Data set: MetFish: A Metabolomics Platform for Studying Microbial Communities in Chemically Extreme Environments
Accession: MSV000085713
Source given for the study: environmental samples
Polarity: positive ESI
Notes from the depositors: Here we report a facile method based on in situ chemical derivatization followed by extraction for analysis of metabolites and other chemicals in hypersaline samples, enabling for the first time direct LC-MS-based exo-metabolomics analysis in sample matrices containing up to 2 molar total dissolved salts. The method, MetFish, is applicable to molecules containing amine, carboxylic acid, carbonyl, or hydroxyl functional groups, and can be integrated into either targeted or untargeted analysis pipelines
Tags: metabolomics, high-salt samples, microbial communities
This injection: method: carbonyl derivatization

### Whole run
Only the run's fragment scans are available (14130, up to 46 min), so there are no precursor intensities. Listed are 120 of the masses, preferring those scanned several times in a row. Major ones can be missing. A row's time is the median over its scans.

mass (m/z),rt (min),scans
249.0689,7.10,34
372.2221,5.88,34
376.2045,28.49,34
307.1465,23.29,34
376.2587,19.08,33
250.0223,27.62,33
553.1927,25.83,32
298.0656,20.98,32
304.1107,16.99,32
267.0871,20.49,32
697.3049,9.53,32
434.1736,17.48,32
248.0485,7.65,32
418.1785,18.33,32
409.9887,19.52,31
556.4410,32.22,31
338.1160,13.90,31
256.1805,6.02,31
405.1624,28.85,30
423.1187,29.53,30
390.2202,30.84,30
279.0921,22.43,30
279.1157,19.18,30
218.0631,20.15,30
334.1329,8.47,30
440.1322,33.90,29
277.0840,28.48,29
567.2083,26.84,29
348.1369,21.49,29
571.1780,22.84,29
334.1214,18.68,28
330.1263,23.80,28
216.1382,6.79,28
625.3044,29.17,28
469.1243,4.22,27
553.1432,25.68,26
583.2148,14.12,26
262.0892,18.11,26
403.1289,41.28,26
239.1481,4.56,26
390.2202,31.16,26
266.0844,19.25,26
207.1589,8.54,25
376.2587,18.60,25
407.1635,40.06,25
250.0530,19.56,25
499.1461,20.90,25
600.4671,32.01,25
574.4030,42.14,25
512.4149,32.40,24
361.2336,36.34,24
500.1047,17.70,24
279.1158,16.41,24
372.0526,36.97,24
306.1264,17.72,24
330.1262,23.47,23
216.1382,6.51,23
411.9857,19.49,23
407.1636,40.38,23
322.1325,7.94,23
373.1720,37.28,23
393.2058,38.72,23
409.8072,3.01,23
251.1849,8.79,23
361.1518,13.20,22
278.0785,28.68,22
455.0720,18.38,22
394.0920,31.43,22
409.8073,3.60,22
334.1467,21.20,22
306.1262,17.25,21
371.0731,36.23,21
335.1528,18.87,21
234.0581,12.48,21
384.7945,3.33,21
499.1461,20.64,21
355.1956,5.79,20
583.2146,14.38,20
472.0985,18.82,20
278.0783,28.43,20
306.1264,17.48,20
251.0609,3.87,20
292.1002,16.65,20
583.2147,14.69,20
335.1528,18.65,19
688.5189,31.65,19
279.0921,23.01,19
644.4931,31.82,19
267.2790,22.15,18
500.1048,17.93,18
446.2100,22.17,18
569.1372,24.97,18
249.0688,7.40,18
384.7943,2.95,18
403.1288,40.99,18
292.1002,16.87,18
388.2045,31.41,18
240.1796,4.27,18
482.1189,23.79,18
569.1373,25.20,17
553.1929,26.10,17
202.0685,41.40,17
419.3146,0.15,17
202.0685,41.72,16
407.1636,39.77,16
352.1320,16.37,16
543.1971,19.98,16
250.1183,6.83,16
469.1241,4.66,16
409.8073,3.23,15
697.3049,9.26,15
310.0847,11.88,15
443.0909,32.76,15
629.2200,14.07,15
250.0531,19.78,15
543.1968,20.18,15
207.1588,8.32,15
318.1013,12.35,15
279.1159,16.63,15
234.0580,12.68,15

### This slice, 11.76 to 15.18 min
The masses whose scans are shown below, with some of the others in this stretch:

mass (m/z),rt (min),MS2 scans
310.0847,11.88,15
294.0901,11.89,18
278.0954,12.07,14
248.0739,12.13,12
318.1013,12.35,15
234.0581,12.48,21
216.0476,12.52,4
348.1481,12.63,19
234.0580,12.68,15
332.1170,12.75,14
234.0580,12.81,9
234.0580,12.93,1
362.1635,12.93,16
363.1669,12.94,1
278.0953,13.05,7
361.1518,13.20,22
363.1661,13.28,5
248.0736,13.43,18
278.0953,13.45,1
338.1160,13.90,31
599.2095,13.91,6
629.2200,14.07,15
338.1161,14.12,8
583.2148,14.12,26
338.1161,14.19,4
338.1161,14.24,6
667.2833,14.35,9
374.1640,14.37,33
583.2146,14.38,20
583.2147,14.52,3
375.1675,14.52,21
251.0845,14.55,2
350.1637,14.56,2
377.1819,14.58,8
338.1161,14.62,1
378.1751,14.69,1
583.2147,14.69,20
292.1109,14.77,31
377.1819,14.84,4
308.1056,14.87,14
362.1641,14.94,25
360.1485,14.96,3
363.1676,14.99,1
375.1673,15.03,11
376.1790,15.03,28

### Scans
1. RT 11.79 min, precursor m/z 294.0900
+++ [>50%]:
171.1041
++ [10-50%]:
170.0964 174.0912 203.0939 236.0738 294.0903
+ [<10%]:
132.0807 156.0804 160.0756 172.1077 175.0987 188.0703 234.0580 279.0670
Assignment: Ion C13H16N3O3S+, likely [M+H]+ of C13H15N3O3S; structure open. Confidence 0.98. Class: Naphthalenes.
Chance of each structure for C13H15N3O3S [M+H]+:
CN(C)c1cccc2c(S(=O)(=O)NNC=O)cccc12 (in silico) 0.13
something else 0.87
Assigned peaks:
132.0807 C9H10N+ (loss of C4H6N2O3S)
160.0756 C10H10NO+ (loss of C3H6N2O2S)
170.0964 C12H12N+ (loss of CH4N2O3S)
294.0903 C13H16N3O3S+ precursor

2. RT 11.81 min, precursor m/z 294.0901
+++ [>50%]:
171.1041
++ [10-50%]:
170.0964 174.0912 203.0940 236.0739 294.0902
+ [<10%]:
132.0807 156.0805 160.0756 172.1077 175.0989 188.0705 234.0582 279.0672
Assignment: Ion C13H16N3O3S+, likely [M+H]+ of C13H15N3O3S; structure open. Confidence 0.98. Class: Naphthalenes.
Chance of each structure for C13H15N3O3S [M+H]+:
CN(C)c1cccc2c(S(=O)(=O)NNC=O)cccc12 (in silico) 0.13
something else 0.87
Assigned peaks:
132.0807 C9H10N+ (loss of C4H6N2O3S)
160.0756 C10H10NO+ (loss of C3H6N2O2S)
170.0964 C12H12N+ (loss of CH4N2O3S)
234.0582 C12H12NO2S+ (loss of CH4N2O)
294.0902 C13H16N3O3S+ precursor

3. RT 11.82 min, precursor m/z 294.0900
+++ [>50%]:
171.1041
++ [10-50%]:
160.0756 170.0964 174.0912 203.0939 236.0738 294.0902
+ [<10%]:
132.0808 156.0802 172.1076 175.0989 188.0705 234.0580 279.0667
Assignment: Ion C13H16N3O3S+, likely [M+H]+ of C13H15N3O3S; structure open. Confidence 0.98. Class: Naphthalenes.
Chance of each structure for C13H15N3O3S [M+H]+:
CN(C)c1cccc2c(S(=O)(=O)NNC=O)cccc12 (in silico) 0.13
something else 0.87
Assigned peaks:
132.0808 C9H10N+ (loss of C4H6N2O3S)
160.0756 C10H10NO+ (loss of C3H6N2O2S)
170.0964 C12H12N+ (loss of CH4N2O3S)
294.0902 C13H16N3O3S+ precursor

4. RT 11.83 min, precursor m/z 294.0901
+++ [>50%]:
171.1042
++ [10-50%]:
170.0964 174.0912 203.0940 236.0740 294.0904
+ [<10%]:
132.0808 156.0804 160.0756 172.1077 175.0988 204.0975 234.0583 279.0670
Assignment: Ion C13H16N3O3S+, likely [M+H]+ of C13H15N3O3S; structure open. Confidence 0.98. Class: Naphthalenes.
Chance of each structure for C13H15N3O3S [M+H]+:
CN(C)c1cccc2c(S(=O)(=O)NNC=O)cccc12 (in silico) 0.13
something else 0.87
Assigned peaks:
132.0808 C9H10N+ (loss of C4H6N2O3S)
160.0756 C10H10NO+ (loss of C3H6N2O2S)
170.0964 C12H12N+ (loss of CH4N2O3S)
294.0904 C13H16N3O3S+ precursor

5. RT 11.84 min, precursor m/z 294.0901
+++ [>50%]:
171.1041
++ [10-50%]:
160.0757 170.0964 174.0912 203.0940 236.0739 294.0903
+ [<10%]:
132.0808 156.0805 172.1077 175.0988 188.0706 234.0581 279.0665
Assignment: Ion C13H16N3O3S+, likely [M+H]+ of C13H15N3O3S; structure open. Confidence 0.98. Class: Naphthalenes.
Chance of each structure for C13H15N3O3S [M+H]+:
CN(C)c1cccc2c(S(=O)(=O)NNC=O)cccc12 (in silico) 0.13
something else 0.87
Assigned peaks:
132.0808 C9H10N+ (loss of C4H6N2O3S)
160.0757 C10H10NO+ (loss of C3H6N2O2S)
170.0964 C12H12N+ (loss of CH4N2O3S)
294.0903 C13H16N3O3S+ precursor

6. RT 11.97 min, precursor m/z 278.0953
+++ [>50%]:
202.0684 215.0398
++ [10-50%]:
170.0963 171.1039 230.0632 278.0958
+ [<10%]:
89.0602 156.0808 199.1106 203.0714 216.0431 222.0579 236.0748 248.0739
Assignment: Likely calcium adduct ion: CaC15H16N3+. Confidence 0.58.

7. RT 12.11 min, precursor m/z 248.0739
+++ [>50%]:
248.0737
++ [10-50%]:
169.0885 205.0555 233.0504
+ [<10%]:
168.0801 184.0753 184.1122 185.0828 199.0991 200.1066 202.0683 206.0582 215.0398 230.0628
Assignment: Ion formula C13H14NO2S+; adduct and structure open. Confidence 0.92.
Assigned peaks:
168.0801 C12H10N+ (loss of CH4O2S)
184.0753 C12H10NO+ (loss of CH4OS)
184.1122 C13H14N+ (loss of O2S)
200.1066 C13H14NO+ (loss of OS)
202.0683 C12H12NS+ (loss of CH2O2)
230.0628 C13H12NOS+ (loss of H2O)
248.0737 C13H14NO2S+ precursor

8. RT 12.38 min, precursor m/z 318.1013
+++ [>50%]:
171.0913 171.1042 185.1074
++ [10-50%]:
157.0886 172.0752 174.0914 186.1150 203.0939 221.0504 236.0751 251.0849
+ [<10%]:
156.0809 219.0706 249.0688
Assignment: Ion C14H16N5O2S+, likely [M+H]+ of C14H15N5O2S; structure open. Confidence 0.91. Class: Naphthalenes.
Assigned peaks:
156.0809 C11H10N+ (loss of C3H6N4O2S)
172.0752 C11H10NO+ (loss of C3H6N4OS)
185.1074 C12H13N2+ (loss of C2H3N3O2S)
203.0939 C10H11N4O+ (loss of C4H5NOS)
219.0706 C10H11N4S+ (loss of C4H5NO2)
221.0504 C9H9N4OS+ (loss of C5H7NO)
249.0688 C12H13N2O2S+ (loss of C2H3N3)
251.0849 C12H15N2O2S+ (loss of C2HN3)

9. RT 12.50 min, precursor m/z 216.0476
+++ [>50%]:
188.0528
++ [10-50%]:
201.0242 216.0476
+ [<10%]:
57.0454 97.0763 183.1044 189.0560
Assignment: Tentative composition C12H10NOS+. Confidence 0.57.
Assigned peaks:
188.0528 C11H10NS+ (loss of CO)
216.0476 C12H10NOS+ precursor

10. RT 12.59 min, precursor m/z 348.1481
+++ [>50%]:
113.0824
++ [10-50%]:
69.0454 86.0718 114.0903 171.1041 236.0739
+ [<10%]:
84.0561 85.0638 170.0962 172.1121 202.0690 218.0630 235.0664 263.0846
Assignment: Ion C16H22N5O2S+, likely [M+H]+ of C16H21N5O2S; structure open. Confidence 0.73.
Chance of each structure for C16H21N5O2S [M+H]+:
CN(C)c1cccc2c(S(=O)(=O)CNNC3=NCCN3)cccc12 (in silico) 0.08
CN(C)c1cccc2c(S(=O)(=O)N(C)NC3=NCCN3)cccc12 (in silico) 0.07
something else 0.85
Assigned peaks:
69.0454 C3H5N2+
84.0561 C3H6N3+
86.0718 C3H8N3+
113.0824 C4H9N4+
170.0962 C12H12N+ (loss of C4H10N4O2S)
172.1121 C12H14N+ (loss of C4H8N4O2S)
235.0664 C10H11N4OS+ (loss of C6H11NO)
263.0846 C13H15N2O2S+ (loss of C3H7N3)

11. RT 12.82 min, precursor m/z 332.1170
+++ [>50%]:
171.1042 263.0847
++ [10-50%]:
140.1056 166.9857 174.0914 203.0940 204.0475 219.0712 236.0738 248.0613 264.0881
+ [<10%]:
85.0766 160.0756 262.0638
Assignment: Ion C15H18N5O2S+, likely [M+H]+ of C15H17N5O2S; structure open. Confidence 0.95. Class: Naphthalenes.
Assigned peaks:
85.0766 C4H9N2+
160.0756 C10H10NO+ (loss of C5H8N4OS)
203.0940 C10H11N4O+ (loss of C5H7NOS)
204.0475 C11H10NOS+ (loss of C4H8N4O)
219.0712 C10H11N4S+ (loss of C5H7NO2)
248.0613 C10H10N5OS+ (loss of C5H8O)
262.0638 C12H12N3O2S+ (loss of C3H6N2)
263.0847 C13H15N2O2S+ (loss of C2H3N3)

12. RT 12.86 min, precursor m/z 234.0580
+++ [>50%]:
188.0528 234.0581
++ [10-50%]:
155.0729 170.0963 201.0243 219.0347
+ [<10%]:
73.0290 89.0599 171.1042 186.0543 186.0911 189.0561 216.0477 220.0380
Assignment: Ion C12H12NO2S+, likely [M+H]+ of C12H11NO2S; structure open. Confidence 0.93.
Chance of each structure for C12H11NO2S [M+H]+:
Chuangxinmycin, CC1c2c[nH]c3cccc(c23)SC1C(=O)O 0.18
something else 0.82
Assigned peaks:
170.0963 C12H12N+ (loss of O2S)
188.0528 C11H10NS+ (loss of CH2O2)
216.0477 C12H10NOS+ (loss of H2O)
234.0581 C12H12NO2S+ precursor

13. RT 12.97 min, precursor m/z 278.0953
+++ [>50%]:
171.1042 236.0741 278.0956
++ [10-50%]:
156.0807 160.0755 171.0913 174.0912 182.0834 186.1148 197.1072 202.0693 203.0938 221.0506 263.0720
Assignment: Ion C13H16N3O2S+, likely [M+H]+ of C13H15N3O2S; structure open. Confidence 0.96. Class: Naphthalenes.
Assigned peaks:
156.0807 C11H10N+ (loss of C2H6N2O2S)
160.0755 C10H10NO+ (loss of C3H6N2OS)
197.1072 C13H13N2+ (loss of H3NO2S)
202.0693 C12H12NS+ (loss of CH4N2O2)
278.0956 C13H16N3O2S+ precursor

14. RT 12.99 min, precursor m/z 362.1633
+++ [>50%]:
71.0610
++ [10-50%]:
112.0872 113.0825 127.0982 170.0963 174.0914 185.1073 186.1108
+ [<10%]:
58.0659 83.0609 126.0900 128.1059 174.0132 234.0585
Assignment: Tentative composition C17H24N5O2S+. Confidence 0.66.
Assigned peaks:
58.0659 C3H8N+
71.0610 C3H7N2+
83.0609 C4H7N2+
112.0872 C5H10N3+
113.0825 C4H9N4+
127.0982 C5H11N4+
170.0963 C12H12N+ (loss of C5H12N4O2S)
185.1073 C12H13N2+ (loss of C5H11N3O2S)
234.0585 C12H12NO2S+ (loss of C5H12N4)

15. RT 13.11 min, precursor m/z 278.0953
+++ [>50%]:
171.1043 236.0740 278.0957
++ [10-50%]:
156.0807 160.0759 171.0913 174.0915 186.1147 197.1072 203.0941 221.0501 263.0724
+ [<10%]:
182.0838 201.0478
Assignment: Ion C13H16N3O2S+, likely [M+H]+ of C13H15N3O2S; structure open. Confidence 0.96. Class: Naphthalenes.
Assigned peaks:
156.0807 C11H10N+ (loss of C2H6N2O2S)
160.0759 C10H10NO+ (loss of C3H6N2OS)
197.1072 C13H13N2+ (loss of H3NO2S)
201.0478 C11H9N2S+ (loss of C2H7NO2)
278.0957 C13H16N3O2S+ precursor

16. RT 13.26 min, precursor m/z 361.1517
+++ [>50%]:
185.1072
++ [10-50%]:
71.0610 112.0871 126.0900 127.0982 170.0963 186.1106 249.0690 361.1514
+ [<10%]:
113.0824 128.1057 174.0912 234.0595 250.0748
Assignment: Fragments with one fitting formula: 71.0610 C3H7N2+. Ranked ion formulas (unconfirmed): C17H21N4O5+ 0.10. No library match.

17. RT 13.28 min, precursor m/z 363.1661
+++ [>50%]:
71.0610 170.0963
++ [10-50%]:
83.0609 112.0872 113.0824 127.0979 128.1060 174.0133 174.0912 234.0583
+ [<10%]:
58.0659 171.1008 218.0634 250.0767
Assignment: Fragments with one fitting formula: 71.0610 C3H7N2+, 58.0659 C3H8N+. Ranked ion formulas (unconfirmed): C17H23N4O5+ 0.23. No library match.

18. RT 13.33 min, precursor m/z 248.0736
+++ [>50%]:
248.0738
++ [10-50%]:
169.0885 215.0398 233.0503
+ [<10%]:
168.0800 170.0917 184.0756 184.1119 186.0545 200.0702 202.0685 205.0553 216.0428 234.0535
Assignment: Ion C13H14NO2S+, likely [M+H]+ of C13H13NO2S; structure open. Confidence 0.88.
Assigned peaks:
168.0800 C12H10N+ (loss of CH4O2S)
184.0756 C12H10NO+ (loss of CH4OS)
184.1119 C13H14N+ (loss of O2S)
186.0545 C11H8NO2+ (loss of C2H6S)
200.0702 C12H10NO2+ (loss of CH4S)
202.0685 C12H12NS+ (loss of CH2O2)
248.0738 C13H14NO2S+ precursor

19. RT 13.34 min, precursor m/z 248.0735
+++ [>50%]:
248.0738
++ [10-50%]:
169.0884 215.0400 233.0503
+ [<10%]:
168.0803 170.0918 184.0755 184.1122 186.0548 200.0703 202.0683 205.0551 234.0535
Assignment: Ion C13H14NO2S+, likely [M+H]+ of C13H13NO2S; structure open. Confidence 0.88.
Assigned peaks:
168.0803 C12H10N+ (loss of CH4O2S)
184.0755 C12H10NO+ (loss of CH4OS)
184.1122 C13H14N+ (loss of O2S)
186.0548 C11H8NO2+ (loss of C2H6S)
200.0703 C12H10NO2+ (loss of CH4S)
202.0683 C12H12NS+ (loss of CH2O2)
248.0738 C13H14NO2S+ precursor

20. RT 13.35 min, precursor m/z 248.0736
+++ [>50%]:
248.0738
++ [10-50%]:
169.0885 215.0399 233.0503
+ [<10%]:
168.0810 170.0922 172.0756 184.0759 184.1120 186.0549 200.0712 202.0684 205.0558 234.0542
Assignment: Ion C13H14NO2S+, likely [M+H]+ of C13H13NO2S; structure open. Confidence 0.88.
Assigned peaks:
184.0759 C12H10NO+ (loss of CH4OS)
184.1120 C13H14N+ (loss of O2S)
186.0549 C11H8NO2+ (loss of C2H6S)
200.0712 C12H10NO2+ (loss of CH4S)
202.0684 C12H12NS+ (loss of CH2O2)
248.0738 C13H14NO2S+ precursor

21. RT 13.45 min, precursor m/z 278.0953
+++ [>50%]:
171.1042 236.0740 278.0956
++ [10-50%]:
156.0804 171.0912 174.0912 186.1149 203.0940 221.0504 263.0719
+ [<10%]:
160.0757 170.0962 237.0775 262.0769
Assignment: Ion C13H16N3O2S+, likely [M+H]+ of C13H15N3O2S; structure open. Confidence 0.98. Class: Naphthalenes.
Assigned peaks:
156.0804 C11H10N+ (loss of C2H6N2O2S)
160.0757 C10H10NO+ (loss of C3H6N2OS)
170.0962 C12H12N+ (loss of CH4N2O2S)
278.0956 C13H16N3O2S+ precursor

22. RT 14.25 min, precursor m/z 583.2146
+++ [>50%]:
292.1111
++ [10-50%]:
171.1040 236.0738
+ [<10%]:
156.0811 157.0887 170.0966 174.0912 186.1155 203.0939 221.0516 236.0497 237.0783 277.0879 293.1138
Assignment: Tentative composition C28H35N6O4S2+. Confidence 0.72. Class: Naphthalenes.

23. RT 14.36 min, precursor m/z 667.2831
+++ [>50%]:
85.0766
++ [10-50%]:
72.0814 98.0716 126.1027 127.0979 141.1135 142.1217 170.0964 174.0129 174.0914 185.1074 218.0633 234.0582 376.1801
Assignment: Fragments with one fitting formula: 85.0766 C4H9N2+, 72.0814 C4H10N+. Formula: undetermined. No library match.

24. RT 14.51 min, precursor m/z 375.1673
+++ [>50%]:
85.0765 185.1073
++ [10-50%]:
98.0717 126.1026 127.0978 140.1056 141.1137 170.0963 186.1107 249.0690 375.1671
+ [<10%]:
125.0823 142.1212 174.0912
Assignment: Fragments with one fitting formula: 85.0765 C4H9N2+. Formula: undetermined. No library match.

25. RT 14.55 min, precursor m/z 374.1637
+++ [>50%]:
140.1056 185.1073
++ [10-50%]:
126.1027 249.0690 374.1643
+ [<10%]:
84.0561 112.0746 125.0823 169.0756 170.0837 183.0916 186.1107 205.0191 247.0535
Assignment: Formula: undetermined. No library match.

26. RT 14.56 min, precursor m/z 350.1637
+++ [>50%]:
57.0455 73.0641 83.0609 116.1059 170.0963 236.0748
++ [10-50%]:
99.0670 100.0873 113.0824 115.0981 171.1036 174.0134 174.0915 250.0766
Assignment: Tentative composition C16H24N5O2S+. Confidence 0.76.
Assigned peaks:
57.0455 C2H5N2+
73.0641 C4H9O+
83.0609 C4H7N2+
100.0873 C4H10N3+
113.0824 C4H9N4+
115.0981 C4H11N4+
170.0963 C12H12N+ (loss of C4H12N4O2S)
250.0766 C10H12N5OS+ (loss of C6H12O)

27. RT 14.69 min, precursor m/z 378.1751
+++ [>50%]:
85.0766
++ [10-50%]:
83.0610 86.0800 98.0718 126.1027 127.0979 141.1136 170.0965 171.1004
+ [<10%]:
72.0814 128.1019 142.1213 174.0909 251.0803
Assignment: Fragments with one fitting formula: 85.0766 C4H9N2+, 83.0610 C4H7N2+, 72.0814 C4H10N+. Formula: undetermined. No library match.

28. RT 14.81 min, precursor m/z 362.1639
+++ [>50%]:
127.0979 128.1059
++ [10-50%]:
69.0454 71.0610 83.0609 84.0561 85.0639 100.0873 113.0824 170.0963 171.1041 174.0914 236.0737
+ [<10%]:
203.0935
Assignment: Tentative composition C17H24N5O2S+. Confidence 0.73.
Assigned peaks:
69.0454 C3H5N2+
71.0610 C3H7N2+
83.0609 C4H7N2+
84.0561 C3H6N3+
100.0873 C4H10N3+
113.0824 C4H9N4+
127.0979 C5H11N4+
170.0963 C12H12N+ (loss of C5H12N4O2S)
203.0935 C10H11N4O+ (loss of C7H13NOS)

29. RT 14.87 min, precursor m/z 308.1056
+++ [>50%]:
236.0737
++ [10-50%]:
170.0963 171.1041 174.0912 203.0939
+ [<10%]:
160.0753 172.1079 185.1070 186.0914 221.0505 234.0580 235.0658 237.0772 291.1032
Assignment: Ion C14H18N3O3S+, likely [M+H]+ of C14H17N3O3S; structure open. Confidence 0.75. Class: Naphthalenes.
Chance of each structure for C14H17N3O3S [M+H]+:
CC(=O)NNS(=O)(=O)c1cccc2c(N(C)C)cccc12 (in silico) 0.13
CN(C)c1cccc2c(S(=O)(=O)NCC(N)=O)cccc12 0.04
something else 0.83
Assigned peaks:
170.0963 C12H12N+ (loss of C2H6N2O3S)
185.1070 C12H13N2+ (loss of C2H5NO3S)
186.0914 C12H12NO+ (loss of C2H6N2O2S)
234.0580 C12H12NO2S+ (loss of C2H6N2O)

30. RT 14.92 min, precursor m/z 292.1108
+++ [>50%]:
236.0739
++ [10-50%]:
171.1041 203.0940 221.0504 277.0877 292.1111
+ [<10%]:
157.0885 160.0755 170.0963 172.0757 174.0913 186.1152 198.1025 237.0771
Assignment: Tentatively CC=NNS(=O)(=O)c1cccc2c(N(C)C)cccc12 (C14H17N3O2S, [M+H]+). Confidence 0.57. Class: Naphthalenes.
Chance of each structure for C14H17N3O2S [M+H]+:
CC=NNS(=O)(=O)c1cccc2c(N(C)C)cccc12 0.57
something else 0.43
Assigned peaks:
172.0757 C11H10NO+ (loss of C3H8N2OS)
292.1111 C14H18N3O2S+ precursor

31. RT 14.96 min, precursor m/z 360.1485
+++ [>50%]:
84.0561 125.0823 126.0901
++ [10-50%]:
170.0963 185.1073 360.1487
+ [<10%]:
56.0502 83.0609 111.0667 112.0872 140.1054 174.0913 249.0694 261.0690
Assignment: Formula: undetermined. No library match.

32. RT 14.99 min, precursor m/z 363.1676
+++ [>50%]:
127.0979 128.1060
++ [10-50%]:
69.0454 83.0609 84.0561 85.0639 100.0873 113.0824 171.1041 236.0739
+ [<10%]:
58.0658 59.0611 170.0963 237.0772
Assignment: Tentative composition C17H24N5O2S+. What was isolated is the M+1 isotope of that ion. Confidence 0.70.

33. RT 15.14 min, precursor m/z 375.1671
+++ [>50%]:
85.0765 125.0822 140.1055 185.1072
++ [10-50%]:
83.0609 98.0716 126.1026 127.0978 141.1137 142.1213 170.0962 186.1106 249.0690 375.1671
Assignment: Fragments with one fitting formula: 85.0765 C4H9N2+. Ranked ion formulas (unconfirmed): C18H23N4O5+ 0.10. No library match.

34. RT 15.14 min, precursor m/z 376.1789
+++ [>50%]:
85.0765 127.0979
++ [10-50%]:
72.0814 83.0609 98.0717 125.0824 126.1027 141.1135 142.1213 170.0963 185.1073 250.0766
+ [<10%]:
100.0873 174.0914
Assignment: Fragments with one fitting formula: 85.0765 C4H9N2+, 72.0814 C4H10N+. Ranked ion formulas (unconfirmed): C18H26N5O2S+ 0.10. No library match.

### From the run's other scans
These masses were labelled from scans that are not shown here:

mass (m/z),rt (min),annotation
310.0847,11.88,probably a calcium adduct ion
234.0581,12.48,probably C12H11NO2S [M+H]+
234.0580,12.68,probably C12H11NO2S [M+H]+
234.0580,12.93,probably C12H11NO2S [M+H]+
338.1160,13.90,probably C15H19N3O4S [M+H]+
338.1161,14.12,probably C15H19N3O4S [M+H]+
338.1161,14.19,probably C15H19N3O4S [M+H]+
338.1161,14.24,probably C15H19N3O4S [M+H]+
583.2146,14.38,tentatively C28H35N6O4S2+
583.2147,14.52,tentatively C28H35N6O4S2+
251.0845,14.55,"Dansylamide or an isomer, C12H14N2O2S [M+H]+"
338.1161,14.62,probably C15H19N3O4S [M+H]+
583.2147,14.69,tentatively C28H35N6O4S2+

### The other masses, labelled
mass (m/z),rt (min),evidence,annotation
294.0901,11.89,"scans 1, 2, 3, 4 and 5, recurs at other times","probably C13H15N3O3S [M+H]+ (perhaps background, or a peak's tail)"
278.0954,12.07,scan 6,probably a calcium adduct ion
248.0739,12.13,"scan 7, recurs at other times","C13H14NO2S+ (perhaps background, or a peak's tail)"
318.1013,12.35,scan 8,probably C14H15N5O2S [M+H]+
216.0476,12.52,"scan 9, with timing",probably [M+H-H2O]+ of the molecule that gives 234.0581 (C12H11NO2S)
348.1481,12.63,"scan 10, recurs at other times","probably C16H21N5O2S [M+H]+ (perhaps background, or a peak's tail)"
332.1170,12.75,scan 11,probably C15H17N5O2S [M+H]+
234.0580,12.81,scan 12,probably C12H11NO2S [M+H]+
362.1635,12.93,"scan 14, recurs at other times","tentatively C17H24N5O2S+ (perhaps background, or a peak's tail)"
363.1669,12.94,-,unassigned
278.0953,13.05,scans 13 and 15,probably C13H15N3O2S [M+H]+
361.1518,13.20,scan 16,unassigned
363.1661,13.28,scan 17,unassigned
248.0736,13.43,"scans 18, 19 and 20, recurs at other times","probably C13H13NO2S [M+H]+ (perhaps background, or a peak's tail)"
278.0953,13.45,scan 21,probably C13H15N3O2S [M+H]+
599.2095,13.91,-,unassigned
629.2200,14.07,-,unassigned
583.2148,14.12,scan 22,tentatively C28H35N6O4S2+
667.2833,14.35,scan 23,unassigned
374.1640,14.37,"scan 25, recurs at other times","unassigned (perhaps background, or a peak's tail)"
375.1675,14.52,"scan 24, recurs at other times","unassigned (perhaps background, or a peak's tail)"
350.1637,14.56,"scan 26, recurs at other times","tentatively C16H24N5O2S+ (perhaps background, or a peak's tail)"
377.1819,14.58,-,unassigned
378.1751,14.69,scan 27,unassigned
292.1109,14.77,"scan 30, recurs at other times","tentatively CC=NNS(=O)(=O)c1cccc2c(N(C)C)cccc12, C14H17N3O2S [M+H]+ (perhaps background, or a peak's tail)"
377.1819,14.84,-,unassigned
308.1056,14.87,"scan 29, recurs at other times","probably C14H17N3O3S [M+H]+ (perhaps background, or a peak's tail)"
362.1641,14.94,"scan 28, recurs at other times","tentatively C17H24N5O2S+ (perhaps background, or a peak's tail)"
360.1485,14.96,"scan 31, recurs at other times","unassigned (perhaps background, or a peak's tail)"
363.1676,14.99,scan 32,perhaps an isotope peak of C17H24N5O2S+
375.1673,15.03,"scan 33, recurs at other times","unassigned (perhaps background, or a peak's tail)"
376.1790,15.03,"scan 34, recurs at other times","unassigned (perhaps background, or a peak's tail)"

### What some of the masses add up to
- At 12.48 min, 2 masses probably come from one molecule, C12H11NO2S: 234.0581 [M+H]+ and 216.0476 [M+H-H2O]+.